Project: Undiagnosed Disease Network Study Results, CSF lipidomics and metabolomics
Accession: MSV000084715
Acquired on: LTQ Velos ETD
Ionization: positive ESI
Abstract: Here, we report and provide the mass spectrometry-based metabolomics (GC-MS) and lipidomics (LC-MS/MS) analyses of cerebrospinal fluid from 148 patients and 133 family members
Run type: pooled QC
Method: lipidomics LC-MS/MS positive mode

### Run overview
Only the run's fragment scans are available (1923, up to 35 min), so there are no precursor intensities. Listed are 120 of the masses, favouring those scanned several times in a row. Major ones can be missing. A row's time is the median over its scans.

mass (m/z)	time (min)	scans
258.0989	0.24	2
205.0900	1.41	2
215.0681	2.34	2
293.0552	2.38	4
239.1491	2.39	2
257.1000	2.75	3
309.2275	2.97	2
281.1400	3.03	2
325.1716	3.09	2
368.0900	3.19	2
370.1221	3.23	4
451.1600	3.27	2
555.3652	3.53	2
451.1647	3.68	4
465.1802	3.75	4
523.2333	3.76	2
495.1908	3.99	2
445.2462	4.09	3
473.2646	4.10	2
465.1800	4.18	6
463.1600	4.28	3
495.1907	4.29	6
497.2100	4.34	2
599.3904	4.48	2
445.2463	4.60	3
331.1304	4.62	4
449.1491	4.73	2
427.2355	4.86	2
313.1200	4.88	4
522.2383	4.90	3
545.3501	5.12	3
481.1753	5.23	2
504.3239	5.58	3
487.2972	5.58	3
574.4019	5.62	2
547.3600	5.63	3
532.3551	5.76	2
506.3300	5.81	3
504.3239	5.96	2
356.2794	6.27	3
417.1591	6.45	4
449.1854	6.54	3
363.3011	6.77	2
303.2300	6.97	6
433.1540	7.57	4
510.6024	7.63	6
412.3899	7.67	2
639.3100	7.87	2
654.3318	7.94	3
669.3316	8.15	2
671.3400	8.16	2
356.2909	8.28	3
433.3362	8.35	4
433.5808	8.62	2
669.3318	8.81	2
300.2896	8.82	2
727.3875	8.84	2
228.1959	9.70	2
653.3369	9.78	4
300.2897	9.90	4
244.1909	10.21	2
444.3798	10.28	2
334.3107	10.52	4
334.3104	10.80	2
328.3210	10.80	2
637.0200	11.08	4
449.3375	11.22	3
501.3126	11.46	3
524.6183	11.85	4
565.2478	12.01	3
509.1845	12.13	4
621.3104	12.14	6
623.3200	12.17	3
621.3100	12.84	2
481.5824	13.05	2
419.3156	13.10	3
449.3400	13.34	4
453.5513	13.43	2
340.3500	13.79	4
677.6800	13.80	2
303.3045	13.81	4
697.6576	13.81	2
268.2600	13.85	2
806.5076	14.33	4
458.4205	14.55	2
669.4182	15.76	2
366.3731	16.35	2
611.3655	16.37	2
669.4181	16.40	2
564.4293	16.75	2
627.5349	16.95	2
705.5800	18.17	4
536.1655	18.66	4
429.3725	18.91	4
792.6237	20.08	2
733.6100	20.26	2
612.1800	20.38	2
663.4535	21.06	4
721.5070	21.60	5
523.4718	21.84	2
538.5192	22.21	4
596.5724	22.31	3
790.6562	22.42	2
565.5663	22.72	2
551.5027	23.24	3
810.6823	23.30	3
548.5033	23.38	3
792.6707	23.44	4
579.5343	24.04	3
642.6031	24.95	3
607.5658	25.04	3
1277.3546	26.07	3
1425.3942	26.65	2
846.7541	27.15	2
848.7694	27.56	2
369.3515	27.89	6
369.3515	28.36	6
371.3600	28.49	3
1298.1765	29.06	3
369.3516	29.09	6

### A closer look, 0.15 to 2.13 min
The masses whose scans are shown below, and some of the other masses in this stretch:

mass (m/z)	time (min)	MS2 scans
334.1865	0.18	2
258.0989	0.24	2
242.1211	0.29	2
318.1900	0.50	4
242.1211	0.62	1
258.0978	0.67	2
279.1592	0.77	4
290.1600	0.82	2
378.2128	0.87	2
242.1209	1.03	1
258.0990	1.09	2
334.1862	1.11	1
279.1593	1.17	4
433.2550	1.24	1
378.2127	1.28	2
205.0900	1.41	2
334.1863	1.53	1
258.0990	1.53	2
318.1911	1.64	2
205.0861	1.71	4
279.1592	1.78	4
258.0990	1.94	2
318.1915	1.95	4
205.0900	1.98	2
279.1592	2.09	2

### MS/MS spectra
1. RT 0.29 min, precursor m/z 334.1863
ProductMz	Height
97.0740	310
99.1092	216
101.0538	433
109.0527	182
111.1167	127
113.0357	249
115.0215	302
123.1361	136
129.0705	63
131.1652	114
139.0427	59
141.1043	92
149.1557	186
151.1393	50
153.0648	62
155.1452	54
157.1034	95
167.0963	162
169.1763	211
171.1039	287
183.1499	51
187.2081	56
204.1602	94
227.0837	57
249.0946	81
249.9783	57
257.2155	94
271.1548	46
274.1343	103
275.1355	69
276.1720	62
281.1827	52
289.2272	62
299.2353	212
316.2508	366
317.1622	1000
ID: Small ions: 129.0705 C10H9+, 111.1167 C8H15+. No formula scored well. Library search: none.

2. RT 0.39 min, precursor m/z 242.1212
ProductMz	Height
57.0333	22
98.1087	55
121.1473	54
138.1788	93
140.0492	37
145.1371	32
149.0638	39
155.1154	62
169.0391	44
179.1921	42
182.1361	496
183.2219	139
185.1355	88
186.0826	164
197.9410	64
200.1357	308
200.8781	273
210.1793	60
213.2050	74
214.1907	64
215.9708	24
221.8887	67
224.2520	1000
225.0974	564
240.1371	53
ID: Ion formula probably C12H20NO2S+. Some main peaks are unassigned, so the spectrum may be mixed.

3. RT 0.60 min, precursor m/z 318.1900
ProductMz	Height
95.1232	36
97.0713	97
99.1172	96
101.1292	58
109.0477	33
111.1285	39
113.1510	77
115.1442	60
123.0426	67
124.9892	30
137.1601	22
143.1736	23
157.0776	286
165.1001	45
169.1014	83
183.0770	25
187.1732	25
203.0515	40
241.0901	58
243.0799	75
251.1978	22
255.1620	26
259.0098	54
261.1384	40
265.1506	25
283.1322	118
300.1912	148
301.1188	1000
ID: Composition C15H28NO6+; not identified further. This scan alone may not settle the call. Some main peaks are unassigned, so the spectrum may be mixed.

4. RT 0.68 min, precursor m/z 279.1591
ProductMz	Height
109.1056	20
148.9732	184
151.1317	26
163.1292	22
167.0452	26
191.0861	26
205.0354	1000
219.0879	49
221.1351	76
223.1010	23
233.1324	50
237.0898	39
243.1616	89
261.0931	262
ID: Composition C16H23O4+; not identified further. This scan alone may not settle the call. Some main peaks are unassigned, so the spectrum may be mixed.

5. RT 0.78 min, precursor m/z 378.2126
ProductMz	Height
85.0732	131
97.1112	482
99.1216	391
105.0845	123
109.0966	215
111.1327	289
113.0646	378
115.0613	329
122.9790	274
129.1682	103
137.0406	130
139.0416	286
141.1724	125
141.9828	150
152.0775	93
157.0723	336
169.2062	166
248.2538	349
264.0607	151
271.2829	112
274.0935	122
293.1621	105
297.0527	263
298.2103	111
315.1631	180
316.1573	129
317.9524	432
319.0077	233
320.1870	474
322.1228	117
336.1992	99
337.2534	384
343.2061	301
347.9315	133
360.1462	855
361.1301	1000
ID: Composition C17H32NO8+; not identified further. This scan alone may not settle the call. Some main peaks are unassigned, so the spectrum may be mixed.

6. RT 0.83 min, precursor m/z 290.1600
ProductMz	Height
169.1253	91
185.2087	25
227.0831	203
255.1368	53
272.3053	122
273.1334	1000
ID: Precursor loses NH3 to 273.1334. Likely formula C13H20O6 ([M+NH4]+, ion C13H24NO6+). This scan alone may not settle the call. Confidence 0.86.
Chance of each structure for C13H20O6 [M+NH4]+:
- 6,8-dioxotridecanedioic acid, O=C(O)CCCCC(=O)CC(=O)CCCCC(=O)O 0.04
- CCC1CC(=O)OC(C)CC(=O)OC(C)CC(=O)O1 0.03
- CC(C)(CC(=O)CC(=O)CC(C)(C)C(=O)O)C(=O)O (in silico) 0.03
- not listed 0.90

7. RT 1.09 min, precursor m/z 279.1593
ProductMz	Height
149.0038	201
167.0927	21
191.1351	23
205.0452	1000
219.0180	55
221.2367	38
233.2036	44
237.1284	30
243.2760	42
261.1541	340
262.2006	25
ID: Composition C16H23O4+; not identified further. This scan alone may not settle the call. Some main peaks are unassigned, so the spectrum may be mixed.

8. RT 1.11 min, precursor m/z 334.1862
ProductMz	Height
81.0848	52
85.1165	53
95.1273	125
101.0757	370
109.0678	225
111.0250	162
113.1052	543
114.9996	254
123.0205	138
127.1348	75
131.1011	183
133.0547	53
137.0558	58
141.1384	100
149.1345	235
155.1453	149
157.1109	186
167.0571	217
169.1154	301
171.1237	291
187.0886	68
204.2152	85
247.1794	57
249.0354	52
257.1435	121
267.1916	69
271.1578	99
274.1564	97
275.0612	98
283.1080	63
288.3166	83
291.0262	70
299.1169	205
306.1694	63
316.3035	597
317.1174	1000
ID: Small ions: 171.1237 C7H15N4O+, 141.1384 C8H17N2+. No formula scored well. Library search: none.

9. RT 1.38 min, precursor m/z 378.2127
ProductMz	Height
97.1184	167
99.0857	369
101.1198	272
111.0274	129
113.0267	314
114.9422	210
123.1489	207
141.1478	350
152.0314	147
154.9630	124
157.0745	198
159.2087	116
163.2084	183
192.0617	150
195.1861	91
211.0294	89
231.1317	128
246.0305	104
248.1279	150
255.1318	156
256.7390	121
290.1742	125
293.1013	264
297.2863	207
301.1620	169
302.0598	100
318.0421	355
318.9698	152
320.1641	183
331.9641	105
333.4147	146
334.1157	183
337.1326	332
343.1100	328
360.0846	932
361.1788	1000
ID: Ion formula probably C17H32NO8+. This scan alone may not settle the call. Some main peaks are unassigned, so the spectrum may be mixed.

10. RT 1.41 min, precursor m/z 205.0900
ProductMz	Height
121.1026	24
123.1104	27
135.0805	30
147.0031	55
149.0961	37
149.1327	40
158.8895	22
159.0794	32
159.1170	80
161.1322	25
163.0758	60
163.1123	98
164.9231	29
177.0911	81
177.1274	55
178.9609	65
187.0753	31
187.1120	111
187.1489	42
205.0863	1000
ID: No formula scored well. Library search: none.

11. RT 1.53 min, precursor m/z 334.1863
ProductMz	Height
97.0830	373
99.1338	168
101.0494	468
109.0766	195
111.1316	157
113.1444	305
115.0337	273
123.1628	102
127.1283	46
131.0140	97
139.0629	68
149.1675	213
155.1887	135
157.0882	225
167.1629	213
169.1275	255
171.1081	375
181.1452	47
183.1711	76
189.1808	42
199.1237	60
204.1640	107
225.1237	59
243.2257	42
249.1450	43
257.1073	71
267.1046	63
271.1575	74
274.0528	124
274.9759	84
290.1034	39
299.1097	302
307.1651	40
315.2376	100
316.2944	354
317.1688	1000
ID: Ion formula probably C15H28NO7+. This scan alone may not settle the call. Some main peaks are unassigned, so the spectrum may be mixed.

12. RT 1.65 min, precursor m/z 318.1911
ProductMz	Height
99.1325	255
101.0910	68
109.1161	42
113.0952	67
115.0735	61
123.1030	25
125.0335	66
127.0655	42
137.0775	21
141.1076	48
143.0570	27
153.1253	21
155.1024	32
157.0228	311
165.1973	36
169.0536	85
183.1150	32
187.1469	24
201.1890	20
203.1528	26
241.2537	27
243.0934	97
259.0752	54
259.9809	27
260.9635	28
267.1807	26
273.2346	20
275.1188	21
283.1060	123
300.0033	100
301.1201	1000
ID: Composition C15H28NO6+; not identified further. This scan alone may not settle the call. Some main peaks are unassigned, so the spectrum may be mixed.

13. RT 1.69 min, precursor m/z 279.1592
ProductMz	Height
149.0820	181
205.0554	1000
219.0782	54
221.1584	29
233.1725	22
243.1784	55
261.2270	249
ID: Composition C16H23O4+; not identified further. This scan alone may not settle the call. Some main peaks are unassigned, so the spectrum may be mixed.

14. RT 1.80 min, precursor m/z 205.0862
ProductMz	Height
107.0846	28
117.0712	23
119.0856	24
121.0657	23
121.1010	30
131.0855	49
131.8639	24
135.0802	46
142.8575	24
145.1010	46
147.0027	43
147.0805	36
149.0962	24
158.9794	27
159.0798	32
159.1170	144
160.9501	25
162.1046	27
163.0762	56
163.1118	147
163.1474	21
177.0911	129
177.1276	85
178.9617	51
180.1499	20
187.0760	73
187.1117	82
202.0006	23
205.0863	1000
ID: Precursor loses H2O to 187.0760, CO to 177.0911, C2H2O to 163.0762, C2H2O3 to 131.0855. Ion formula probably C12H13O3+. This scan alone may not settle the call.

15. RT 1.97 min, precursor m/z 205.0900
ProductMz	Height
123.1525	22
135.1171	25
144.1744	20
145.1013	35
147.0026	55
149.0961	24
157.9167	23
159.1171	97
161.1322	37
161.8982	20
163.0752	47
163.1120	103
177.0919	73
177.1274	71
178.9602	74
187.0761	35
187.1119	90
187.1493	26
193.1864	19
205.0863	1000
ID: No formula scored well. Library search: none.

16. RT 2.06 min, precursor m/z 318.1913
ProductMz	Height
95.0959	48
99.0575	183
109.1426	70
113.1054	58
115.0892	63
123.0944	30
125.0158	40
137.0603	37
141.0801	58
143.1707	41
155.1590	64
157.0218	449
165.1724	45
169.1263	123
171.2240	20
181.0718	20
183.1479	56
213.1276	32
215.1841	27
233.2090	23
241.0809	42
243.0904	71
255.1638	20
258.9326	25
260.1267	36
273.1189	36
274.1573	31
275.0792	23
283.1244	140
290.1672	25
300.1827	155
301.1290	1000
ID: Composition C15H28NO6+; not identified further. This scan alone may not settle the call. Some main peaks are unassigned, so the spectrum may be mixed.

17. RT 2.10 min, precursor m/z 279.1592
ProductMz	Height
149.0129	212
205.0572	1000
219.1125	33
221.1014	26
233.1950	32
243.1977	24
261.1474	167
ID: Composition C16H23O4+; not identified further. This scan alone may not settle the call. Some main peaks are unassigned, so the spectrum may be mixed.

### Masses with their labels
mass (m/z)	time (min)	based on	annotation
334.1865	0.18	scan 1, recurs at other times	no label (perhaps background, or a peak's tail)
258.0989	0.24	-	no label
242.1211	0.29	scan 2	tentatively C12H20NO2S+ (the spectrum may be mixed)
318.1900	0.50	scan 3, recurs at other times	probably C15H28NO6+ (the spectrum may be mixed) (perhaps background, or a peak's tail)
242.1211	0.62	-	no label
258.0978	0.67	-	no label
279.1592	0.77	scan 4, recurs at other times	probably C16H23O4+ (the spectrum may be mixed) (perhaps background, or a peak's tail)
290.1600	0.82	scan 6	probably C13H20O6 [M+NH4]+
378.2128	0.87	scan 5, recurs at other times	probably C17H32NO8+ (the spectrum may be mixed) (perhaps background, or a peak's tail)
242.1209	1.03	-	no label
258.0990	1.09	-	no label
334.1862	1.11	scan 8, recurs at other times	no label (perhaps background, or a peak's tail)
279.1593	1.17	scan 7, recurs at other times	probably C16H23O4+ (the spectrum may be mixed) (perhaps background, or a peak's tail)
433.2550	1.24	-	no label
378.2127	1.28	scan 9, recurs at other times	tentatively C17H32NO8+ (the spectrum may be mixed) (perhaps background, or a peak's tail)
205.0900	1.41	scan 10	no label
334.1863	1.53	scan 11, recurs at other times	tentatively C15H28NO7+ (the spectrum may be mixed) (perhaps background, or a peak's tail)
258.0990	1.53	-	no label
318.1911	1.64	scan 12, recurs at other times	probably C15H28NO6+ (the spectrum may be mixed) (perhaps background, or a peak's tail)
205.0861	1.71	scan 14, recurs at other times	tentatively C12H13O3+ (perhaps background, or a peak's tail)
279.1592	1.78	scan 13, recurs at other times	probably C16H23O4+ (the spectrum may be mixed) (perhaps background, or a peak's tail)
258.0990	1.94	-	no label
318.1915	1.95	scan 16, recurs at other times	probably C15H28NO6+ (the spectrum may be mixed) (perhaps background, or a peak's tail)
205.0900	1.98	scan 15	no label
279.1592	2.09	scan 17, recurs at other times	probably C16H23O4+ (the spectrum may be mixed) (perhaps background, or a peak's tail)